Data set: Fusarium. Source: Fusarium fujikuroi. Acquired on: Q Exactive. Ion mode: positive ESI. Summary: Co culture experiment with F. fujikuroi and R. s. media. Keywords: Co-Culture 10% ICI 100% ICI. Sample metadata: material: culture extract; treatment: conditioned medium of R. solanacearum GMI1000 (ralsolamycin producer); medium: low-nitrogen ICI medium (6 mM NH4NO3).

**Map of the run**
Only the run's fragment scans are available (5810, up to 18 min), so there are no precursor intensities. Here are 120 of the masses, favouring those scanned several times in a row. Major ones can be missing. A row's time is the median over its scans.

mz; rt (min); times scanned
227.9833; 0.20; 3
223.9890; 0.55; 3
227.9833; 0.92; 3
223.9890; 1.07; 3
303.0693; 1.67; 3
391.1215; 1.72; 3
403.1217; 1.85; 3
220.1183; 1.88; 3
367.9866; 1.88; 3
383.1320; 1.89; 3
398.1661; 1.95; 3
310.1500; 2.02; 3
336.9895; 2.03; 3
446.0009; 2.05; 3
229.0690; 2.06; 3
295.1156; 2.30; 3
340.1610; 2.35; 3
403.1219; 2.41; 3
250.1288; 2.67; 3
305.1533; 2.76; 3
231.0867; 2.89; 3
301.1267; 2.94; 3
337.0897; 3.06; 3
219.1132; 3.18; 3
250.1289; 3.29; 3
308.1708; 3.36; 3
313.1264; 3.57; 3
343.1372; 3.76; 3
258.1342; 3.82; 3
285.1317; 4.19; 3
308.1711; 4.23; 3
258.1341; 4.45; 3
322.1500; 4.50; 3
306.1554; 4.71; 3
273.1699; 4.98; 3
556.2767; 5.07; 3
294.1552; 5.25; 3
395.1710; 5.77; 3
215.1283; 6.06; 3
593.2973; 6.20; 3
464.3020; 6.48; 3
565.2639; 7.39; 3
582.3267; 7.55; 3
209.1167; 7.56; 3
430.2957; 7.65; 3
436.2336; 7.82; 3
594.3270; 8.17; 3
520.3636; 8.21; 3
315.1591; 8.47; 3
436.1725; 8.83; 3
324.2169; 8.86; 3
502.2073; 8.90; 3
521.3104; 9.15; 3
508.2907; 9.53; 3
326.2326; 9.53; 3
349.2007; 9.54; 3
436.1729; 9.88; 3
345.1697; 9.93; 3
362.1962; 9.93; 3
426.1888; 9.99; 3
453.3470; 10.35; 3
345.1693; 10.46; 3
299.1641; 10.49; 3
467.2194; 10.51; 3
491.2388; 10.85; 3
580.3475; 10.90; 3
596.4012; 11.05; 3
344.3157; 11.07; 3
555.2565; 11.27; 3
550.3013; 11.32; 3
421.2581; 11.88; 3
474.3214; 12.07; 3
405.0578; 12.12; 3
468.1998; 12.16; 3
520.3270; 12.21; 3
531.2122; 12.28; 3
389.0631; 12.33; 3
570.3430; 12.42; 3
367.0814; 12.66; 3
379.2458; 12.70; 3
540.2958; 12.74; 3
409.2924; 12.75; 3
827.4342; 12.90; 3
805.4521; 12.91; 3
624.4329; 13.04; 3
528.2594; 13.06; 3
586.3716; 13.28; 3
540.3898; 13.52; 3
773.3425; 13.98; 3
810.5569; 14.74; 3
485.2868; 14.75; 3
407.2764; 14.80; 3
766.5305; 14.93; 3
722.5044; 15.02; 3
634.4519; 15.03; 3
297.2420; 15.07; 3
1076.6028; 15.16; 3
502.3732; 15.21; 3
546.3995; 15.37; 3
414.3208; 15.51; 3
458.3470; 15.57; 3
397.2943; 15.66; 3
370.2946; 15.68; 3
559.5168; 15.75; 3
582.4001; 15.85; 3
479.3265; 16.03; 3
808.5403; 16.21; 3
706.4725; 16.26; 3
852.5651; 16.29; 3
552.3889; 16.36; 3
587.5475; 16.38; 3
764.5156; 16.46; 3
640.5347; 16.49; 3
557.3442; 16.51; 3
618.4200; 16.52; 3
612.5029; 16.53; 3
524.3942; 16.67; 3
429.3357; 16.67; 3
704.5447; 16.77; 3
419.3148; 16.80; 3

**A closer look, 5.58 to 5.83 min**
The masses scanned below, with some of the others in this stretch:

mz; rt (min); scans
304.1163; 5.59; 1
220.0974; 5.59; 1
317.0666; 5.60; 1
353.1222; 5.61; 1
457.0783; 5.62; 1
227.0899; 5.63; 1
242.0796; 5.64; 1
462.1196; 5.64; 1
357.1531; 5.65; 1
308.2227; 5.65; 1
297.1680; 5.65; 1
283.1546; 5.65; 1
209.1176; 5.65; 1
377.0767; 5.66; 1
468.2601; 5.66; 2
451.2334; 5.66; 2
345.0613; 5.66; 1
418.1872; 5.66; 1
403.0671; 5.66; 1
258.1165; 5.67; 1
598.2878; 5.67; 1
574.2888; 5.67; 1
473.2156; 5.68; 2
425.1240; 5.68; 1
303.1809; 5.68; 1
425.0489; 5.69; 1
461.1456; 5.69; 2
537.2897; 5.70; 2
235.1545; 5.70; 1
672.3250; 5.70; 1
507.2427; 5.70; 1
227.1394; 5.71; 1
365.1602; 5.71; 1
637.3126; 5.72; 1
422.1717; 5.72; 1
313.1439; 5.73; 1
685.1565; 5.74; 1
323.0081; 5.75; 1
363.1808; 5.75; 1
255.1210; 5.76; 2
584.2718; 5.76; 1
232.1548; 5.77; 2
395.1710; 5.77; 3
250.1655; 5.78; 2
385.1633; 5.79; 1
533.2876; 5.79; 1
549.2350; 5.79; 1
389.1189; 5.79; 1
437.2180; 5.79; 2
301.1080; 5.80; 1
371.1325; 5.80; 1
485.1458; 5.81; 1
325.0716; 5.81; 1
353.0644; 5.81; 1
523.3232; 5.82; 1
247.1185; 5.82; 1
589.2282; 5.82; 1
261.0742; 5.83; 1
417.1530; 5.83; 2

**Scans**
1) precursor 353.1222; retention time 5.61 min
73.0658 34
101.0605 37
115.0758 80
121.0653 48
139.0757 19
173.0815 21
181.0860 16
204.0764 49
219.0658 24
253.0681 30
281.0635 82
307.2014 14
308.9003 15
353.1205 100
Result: Small ions: 115.0758 C6H11O2+, 101.0605 C5H9O2+, 73.0658 C4H9O+.

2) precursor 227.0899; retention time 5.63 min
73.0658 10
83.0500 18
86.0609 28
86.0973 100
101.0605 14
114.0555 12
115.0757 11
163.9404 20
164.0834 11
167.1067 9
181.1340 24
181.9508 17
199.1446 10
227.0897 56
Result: Small ions: 115.0757 C6H11O2+, 101.0605 C5H9O2+, 86.0609 C4H8NO+, 83.0500 C5H7O+, 73.0658 C4H9O+.

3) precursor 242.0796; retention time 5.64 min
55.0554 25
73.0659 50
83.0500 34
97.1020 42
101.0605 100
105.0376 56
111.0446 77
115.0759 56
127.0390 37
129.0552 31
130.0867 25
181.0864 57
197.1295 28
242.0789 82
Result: Tentative composition C12H13NNaO3+. This ion alone may not settle the call.
Annotated peaks: 242.0789 C12H13NNaO3+ precursor | 129.0552 C6H9O3+ (C6H4NNa lost) | 127.0390 C6H7O3+ (C6H6NNa lost) | 115.0759 C6H11O2+ (C6H2NNaO lost) | 111.0446 C6H7O2+ (C6H6NNaO lost) | 101.0605 C5H9O2+ (C7H4NNaO lost) | 83.0500 C5H7O+ (C7H6NNaO2 lost) | 73.0659 C4H9O+ (C8H4NNaO2 lost) | 55.0554 C4H7+ (C8H6NNaO3 lost)

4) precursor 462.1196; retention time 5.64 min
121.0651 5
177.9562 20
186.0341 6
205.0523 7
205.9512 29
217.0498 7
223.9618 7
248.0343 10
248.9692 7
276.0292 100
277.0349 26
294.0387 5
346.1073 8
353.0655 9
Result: Candidate ion formulas, none certain: C17H24N3O10S+ 0.15.

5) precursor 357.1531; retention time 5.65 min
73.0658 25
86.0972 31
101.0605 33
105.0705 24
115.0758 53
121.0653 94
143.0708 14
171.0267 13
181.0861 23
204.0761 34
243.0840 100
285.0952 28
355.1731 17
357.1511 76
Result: Small ions: 143.0708 C7H11O3+, 115.0758 C6H11O2+, 105.0705 C8H9+, 101.0605 C5H9O2+, 86.0972 C5H12N+, 73.0658 C4H9O+. Possible markers: 86.0972 (leucine or isoleucine immonium).

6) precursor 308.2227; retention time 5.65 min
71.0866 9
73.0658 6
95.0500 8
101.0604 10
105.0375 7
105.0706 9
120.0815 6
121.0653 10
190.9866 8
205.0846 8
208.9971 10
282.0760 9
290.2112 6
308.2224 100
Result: Tentative composition C18H30NO3+.
Annotated peaks: 308.2224 C18H30NO3+ precursor | 290.2112 C18H28NO2+ (H2O lost) | 120.0815 C8H10N+ (C10H20O3 lost) | 105.0706 C8H9+ | 101.0604 C5H9O2+ | 95.0500 C6H7O+ | 73.0658 C4H9O+ | 71.0866 C5H11+

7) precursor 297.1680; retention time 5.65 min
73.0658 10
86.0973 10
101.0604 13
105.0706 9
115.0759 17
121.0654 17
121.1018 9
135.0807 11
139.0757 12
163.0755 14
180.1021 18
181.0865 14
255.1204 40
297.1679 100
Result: Small ions: 121.1018 C9H13+, 115.0759 C6H11O2+, 105.0706 C8H9+, 101.0604 C5H9O2+, 86.0973 C5H12N+, 73.0658 C4H9O+. Possible markers: 86.0973 (leucine or isoleucine immonium).

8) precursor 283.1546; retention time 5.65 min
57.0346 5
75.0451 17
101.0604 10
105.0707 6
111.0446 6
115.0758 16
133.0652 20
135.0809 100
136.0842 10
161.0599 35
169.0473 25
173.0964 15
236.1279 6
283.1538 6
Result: Likely formula C15H22O5 ([M+H]+, ion C15H23O5+).
Annotated peaks: 283.1538 C15H23O5+ precursor | 173.0964 C12H13O+ | 133.0652 C9H9O+ (C6H14O4 lost) | 115.0758 C6H11O2+ (C9H12O3 lost) | 111.0446 C6H7O2+ (C9H16O3 lost) | 105.0707 C8H9+ (C7H14O5 lost) | 101.0604 C5H9O2+ (C10H14O3 lost) | 75.0451 C3H7O2+ | 57.0346 C3H5O+

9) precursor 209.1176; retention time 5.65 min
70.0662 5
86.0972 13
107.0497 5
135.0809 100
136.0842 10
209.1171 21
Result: Small ions: 86.0972 C5H12N+.

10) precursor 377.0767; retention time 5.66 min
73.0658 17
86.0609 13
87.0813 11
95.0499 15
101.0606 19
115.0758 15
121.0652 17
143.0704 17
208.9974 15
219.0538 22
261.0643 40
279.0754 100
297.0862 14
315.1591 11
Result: Candidate ion formulas, none certain: C12H17N4O8S+ 0.15. Small ions: 115.0758 C6H11O2+, 101.0606 C5H9O2+, 95.0499 C6H7O+, 87.0813 C5H11O+, 86.0609 C4H8NO+, 73.0658 C4H9O+.

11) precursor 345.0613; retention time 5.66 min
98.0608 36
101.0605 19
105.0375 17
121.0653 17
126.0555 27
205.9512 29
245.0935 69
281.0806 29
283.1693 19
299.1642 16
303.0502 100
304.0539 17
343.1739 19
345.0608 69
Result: Small ions: 126.0555 C6H8NO2+, 101.0605 C5H9O2+, 98.0608 C5H8NO+.

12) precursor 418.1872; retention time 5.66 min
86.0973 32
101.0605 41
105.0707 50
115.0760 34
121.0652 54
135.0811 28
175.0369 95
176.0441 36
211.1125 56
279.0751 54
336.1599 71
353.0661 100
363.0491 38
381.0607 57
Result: Small ions: 115.0760 C6H11O2+, 105.0707 C8H9+, 101.0605 C5H9O2+, 86.0973 C5H12N+. Possible markers: 86.0973 (leucine or isoleucine immonium).

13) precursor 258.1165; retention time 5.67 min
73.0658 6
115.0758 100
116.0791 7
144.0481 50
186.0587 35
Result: Candidate ion formulas, none certain: C12H20NO3S+ 0.41. Small ions: 115.0758 C6H11O2+, 73.0658 C4H9O+.

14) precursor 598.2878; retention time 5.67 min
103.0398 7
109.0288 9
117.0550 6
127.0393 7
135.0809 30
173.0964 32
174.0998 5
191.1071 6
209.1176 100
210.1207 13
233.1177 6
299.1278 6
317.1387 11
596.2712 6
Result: Small ions: 117.0550 C5H9O3+, 109.0288 C6H5O2+, 103.0398 C4H7O3+.

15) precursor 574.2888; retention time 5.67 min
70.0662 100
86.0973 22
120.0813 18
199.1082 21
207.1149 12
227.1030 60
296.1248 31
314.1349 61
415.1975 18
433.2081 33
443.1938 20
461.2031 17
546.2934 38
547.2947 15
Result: Likely formula C28H39N5O8 ([M+H]+, ion C28H40N5O8+).
Annotated peaks: 546.2934 C27H40N5O7+ (CO lost) | 461.2031 C22H29N4O7+ (C6H11NO lost) | 443.1938 C22H27N4O6+ (C6H13NO2 lost) | 433.2081 C21H29N4O6+ (C7H11NO2 lost) | 415.1975 C21H27N4O5+ (C7H13NO3 lost) | 314.1349 C13H20N3O6+ | 296.1248 C13H18N3O5+ | 227.1030 C10H15N2O4+ | 199.1082 C9H15N2O3+ | 120.0813 C8H10N+ | 86.0973 C5H12N+ | 70.0662 C4H8N+
Candidates for C28H39N5O8 [M+H]+, with the chance of each: CCC(C)C1NC(=O)C(Cc2ccccc2)NC(=O)C(CO)NC(=O)C(CCC(=O)O)NC(=O)C2CCCN2C1=O (in silico): 14% | none of these: 86%

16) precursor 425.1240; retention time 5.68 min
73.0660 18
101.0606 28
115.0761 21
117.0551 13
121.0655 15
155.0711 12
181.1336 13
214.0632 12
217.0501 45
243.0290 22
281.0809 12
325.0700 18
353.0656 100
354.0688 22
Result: Small ions: 155.0711 C8H11O3+, 117.0551 C5H9O3+, 115.0761 C6H11O2+, 101.0606 C5H9O2+.

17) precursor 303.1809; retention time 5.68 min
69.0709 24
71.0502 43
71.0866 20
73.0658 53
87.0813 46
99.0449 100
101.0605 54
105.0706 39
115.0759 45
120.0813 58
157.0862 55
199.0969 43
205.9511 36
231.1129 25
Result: Small ions: 120.0813 C8H10N+, 115.0759 C6H11O2+, 101.0605 C5H9O2+, 99.0449 C5H7O2+, 87.0813 C5H11O+, 73.0658 C4H9O+, 71.0866 C5H11+, 71.0502 C4H7O+, 69.0709 C5H9+. Possible markers: 120.0813 (phenylalanine immonium).

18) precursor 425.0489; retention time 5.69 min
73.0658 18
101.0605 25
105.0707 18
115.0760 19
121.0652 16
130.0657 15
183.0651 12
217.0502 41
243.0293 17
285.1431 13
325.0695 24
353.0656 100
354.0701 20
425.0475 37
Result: Small ions: 130.0657 C9H8N+, 115.0760 C6H11O2+, 105.0707 C8H9+, 101.0605 C5H9O2+, 73.0658 C4H9O+. Possible markers: 130.0657 (indole methylene).

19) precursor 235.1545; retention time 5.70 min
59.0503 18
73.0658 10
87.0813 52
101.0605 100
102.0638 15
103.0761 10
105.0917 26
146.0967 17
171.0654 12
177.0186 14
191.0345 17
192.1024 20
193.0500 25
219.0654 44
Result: Small ions: 146.0967 C10H12N+, 105.0917 C5H13O2+, 103.0761 C5H11O2+, 101.0605 C5H9O2+, 87.0813 C5H11O+, 73.0658 C4H9O+.

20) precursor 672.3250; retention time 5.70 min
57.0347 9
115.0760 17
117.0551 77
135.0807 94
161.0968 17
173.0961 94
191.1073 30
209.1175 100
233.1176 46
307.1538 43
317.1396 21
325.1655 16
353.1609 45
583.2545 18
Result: Small ions: 117.0551 C5H9O3+, 115.0760 C6H11O2+.

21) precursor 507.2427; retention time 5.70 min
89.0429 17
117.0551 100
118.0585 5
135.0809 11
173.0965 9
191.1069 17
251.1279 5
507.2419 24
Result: Tentative composition C27H39O7S+.
Annotated peaks: 507.2419 C27H39O7S+ precursor | 251.1279 C14H19O4+ | 191.1069 C12H15O2+ | 173.0965 C12H13O+ | 117.0551 C5H9O3+ | 89.0429 C4H9S+
Candidates for C27H38O7S [M+H]+, with the chance of each: CSCCCOCC(O)COc1ccc(C(C)(C)c2ccc(OCC(O)COC(C)=O)cc2)cc1 (in silico): 15% | none of these: 85%

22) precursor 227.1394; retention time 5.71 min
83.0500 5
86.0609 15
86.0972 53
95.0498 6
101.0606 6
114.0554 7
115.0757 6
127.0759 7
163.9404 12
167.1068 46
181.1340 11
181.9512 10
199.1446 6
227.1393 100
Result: Tentative composition C11H19N2O3+. Likely class: Carboxylic acids and derivatives.
Annotated peaks: 227.1393 C11H19N2O3+ precursor | 199.1446 C10H19N2O2+ (CO lost) | 181.1340 C10H17N2O+ (CH2O2 lost) | 167.1068 C10H15O2+ (CH4N2O lost) | 127.0759 C7H11O2+ (C4H8N2O lost) | 115.0757 C6H11O2+ (C5H8N2O lost) | 114.0554 C5H8NO2+ (C6H11NO lost) | 101.0606 C5H9O2+ (C6H10N2O lost) | 95.0498 C6H7O+ (C5H12N2O2 lost) | 86.0972 C5H12N+ (C6H7NO3 lost) | 86.0609 C4H8NO+ (C7H11NO2 lost) | 83.0500 C5H7O+ (C6H12N2O2 lost)

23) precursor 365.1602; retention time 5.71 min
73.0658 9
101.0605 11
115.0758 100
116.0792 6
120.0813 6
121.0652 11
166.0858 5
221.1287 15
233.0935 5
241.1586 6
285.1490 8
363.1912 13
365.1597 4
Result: Candidate ion formulas, none certain: C20H21N4O3+ 0.45. Small ions: 120.0813 C8H10N+, 115.0758 C6H11O2+, 101.0605 C5H9O2+, 73.0658 C4H9O+.

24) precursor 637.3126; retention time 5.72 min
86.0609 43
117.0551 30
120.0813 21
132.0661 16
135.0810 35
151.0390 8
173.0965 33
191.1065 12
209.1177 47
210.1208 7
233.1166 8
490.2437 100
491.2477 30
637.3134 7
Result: Small ions: 132.0661 C5H10NO3+, 120.0813 C8H10N+, 117.0551 C5H9O3+, 86.0609 C4H8NO+. Possible markers: 120.0813 (phenylalanine immonium).

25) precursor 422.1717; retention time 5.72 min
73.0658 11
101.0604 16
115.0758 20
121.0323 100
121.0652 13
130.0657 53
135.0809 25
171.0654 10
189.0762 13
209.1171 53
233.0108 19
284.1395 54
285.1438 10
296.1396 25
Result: Small ions: 130.0657 C9H8N+, 115.0758 C6H11O2+, 101.0604 C5H9O2+, 73.0658 C4H9O+. Possible markers: 130.0657 (indole methylene).

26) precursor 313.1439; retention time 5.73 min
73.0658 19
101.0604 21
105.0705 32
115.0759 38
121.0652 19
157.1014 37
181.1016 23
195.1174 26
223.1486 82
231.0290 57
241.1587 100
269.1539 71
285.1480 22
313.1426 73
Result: The ion is best explained as C19H21O4+.
Annotated peaks: 313.1426 C19H21O4+ precursor | 285.1480 C18H21O3+ (CO lost) | 269.1539 C18H21O2+ (CO2 lost) | 241.1587 C17H21O+ (C2O3 lost) | 223.1486 C17H19+ (C2H2O4 lost) | 195.1174 C15H15+ (C4H6O4 lost) | 181.1016 C14H13+ (C5H8O4 lost) | 157.1014 C12H13+ (C7H8O4 lost) | 115.0759 C6H11O2+ (C13H10O2 lost) | 105.0705 C8H9+ | 101.0604 C5H9O2+ | 73.0658 C4H9O+

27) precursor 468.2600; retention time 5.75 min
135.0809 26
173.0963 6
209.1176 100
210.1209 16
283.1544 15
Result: [M+NH4]+ of C24H34O8, probably CC(C)(c1ccc(OCC(O)CO)cc1)c1ccc(OCC(O)COCC(O)CO)cc1. Likely class: Benzene and substituted derivatives.
Annotated peaks: 283.1544 C15H23O5+ from *C(C)(C)c1ccc(OCC(O)COCC(O)CO)cc1 | 209.1176 C12H17O3+ from *C(C)(C)c1ccc(OCC(O)CO)cc1 | 173.0963 C12H13O+
Candidates for C24H34O8 [M+NH4]+, with the chance of each: CC(C)(c1ccc(OCC(O)CO)cc1)c1ccc(OCC(O)COCC(O)CO)cc1: 73% | none of these: 27%

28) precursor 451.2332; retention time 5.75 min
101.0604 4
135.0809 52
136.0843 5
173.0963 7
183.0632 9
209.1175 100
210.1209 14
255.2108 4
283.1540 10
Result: Elutes with scan 27, and the two masses fit one molecule, C24H34O8, as [M+NH4]+ there and [M+H]+ here. [M+H]+ of C24H34O8, probably CC(C)(c1ccc(OCC(O)CO)cc1)c1ccc(OCC(O)COCC(O)CO)cc1. Likely class: Benzene and substituted derivatives.
Annotated peaks: 283.1540 C15H23O5+ from *C(C)(C)c1ccc(OCC(O)COCC(O)CO)cc1 | 255.2108 C19H27+ (C5H8O8 lost) | 209.1175 C12H17O3+ from *C(C)(C)c1ccc(OCC(O)CO)cc1 | 173.0963 C12H13O+ | 101.0604 C5H9O2+
Candidates for C24H34O8 [M+H]+, with the chance of each: CC(C)(c1ccc(OCC(O)CO)cc1)c1ccc(OCC(O)COCC(O)CO)cc1: 78% | none of these: 22%

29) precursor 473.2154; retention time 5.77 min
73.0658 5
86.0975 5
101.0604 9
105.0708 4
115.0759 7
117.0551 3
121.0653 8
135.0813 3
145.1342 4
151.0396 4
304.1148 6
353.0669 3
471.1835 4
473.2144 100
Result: Appears at about the same time as scan 27, and the two masses fit one molecule, C24H34O8, as [M+NH4]+ there and [M+Na]+ here. Without that clue: Small ions: 145.1342 C7H17N2O+, 117.0551 C5H9O3+, 115.0759 C6H11O2+, 105.0708 C8H9+, 101.0604 C5H9O2+, 86.0975 C5H12N+, 73.0658 C4H9O+. Possible markers: 86.0975 (leucine or isoleucine immonium).

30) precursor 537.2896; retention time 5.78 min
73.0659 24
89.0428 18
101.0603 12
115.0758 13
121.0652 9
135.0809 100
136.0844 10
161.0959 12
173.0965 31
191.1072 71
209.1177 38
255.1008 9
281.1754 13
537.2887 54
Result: Small ions: 115.0758 C6H11O2+, 101.0603 C5H9O2+, 73.0659 C4H9O+.

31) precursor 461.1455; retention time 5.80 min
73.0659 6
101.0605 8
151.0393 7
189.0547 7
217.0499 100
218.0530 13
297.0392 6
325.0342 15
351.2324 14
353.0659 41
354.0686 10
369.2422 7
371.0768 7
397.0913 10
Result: Candidate ion formulas, none certain: C24H21N4O6+ 0.09. Small ions: 101.0605 C5H9O2+, 73.0659 C4H9O+.

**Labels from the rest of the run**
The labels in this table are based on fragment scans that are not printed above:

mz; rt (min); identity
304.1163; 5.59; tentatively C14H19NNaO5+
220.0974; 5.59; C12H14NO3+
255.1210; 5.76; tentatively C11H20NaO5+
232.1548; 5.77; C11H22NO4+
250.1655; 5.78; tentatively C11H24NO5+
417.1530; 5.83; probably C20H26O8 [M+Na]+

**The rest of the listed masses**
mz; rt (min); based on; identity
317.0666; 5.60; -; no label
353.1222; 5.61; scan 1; no label
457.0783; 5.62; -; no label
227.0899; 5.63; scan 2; no label
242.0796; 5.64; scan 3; tentatively C12H13NNaO3+
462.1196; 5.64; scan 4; no label
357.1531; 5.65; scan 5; no label
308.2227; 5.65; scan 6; tentatively C18H30NO3+
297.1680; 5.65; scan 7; no label
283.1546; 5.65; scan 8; probably C15H22O5 [M+H]+
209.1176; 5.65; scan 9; no label
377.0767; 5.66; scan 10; no label
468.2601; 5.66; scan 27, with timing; probably [M+NH4]+ of the molecule that gives 451.2334 (C24H34O8), usually a lab contaminant
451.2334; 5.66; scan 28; likely CC(C)(c1ccc(OCC(O)CO)cc1)c1ccc(OCC(O)COCC(O)CO)cc1, C24H34O8 [M+H]+, usually a lab contaminant
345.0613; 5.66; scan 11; no label
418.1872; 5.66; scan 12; no label
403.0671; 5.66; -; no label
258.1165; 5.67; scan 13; no label
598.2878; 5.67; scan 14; no label
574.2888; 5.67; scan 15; probably C28H39N5O8 [M+H]+
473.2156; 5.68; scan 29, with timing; probably [M+Na]+ of the molecule that gives 451.2334 (C24H34O8), usually a lab contaminant
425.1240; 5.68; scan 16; no label
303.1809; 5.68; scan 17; no label
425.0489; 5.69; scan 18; no label
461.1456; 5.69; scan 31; no label
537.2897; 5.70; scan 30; no label
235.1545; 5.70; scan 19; no label
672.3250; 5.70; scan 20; no label
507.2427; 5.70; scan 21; tentatively C27H39O7S+
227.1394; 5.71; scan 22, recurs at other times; tentatively C11H19N2O3+ (perhaps background, or a peak's tail)
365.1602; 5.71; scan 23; no label
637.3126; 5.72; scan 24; no label
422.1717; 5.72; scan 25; no label
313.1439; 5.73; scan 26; C19H21O4+
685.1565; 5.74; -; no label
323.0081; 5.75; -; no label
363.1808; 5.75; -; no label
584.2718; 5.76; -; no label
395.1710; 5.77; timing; probably [M+H]+ of the molecule that gives 417.1530 (C20H26O8)
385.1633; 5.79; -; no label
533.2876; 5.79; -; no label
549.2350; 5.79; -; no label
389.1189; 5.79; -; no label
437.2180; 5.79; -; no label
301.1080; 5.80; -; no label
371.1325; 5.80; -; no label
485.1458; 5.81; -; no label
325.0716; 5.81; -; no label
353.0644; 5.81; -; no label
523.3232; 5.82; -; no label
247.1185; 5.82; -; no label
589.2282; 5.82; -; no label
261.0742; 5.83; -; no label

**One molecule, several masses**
- At 5.66 min, 3 masses probably come from one molecule, likely CC(C)(c1ccc(OCC(O)CO)cc1)c1ccc(OCC(O)COCC(O)CO)cc1 (C24H34O8), usually a lab contaminant: 451.2334 [M+H]+, 473.2156 [M+Na]+ and 468.2601 [M+NH4]+.
- At 5.83 min, 2 masses probably come from one molecule, C20H26O8: 417.1530 [M+Na]+ and 395.1710 [M+H]+.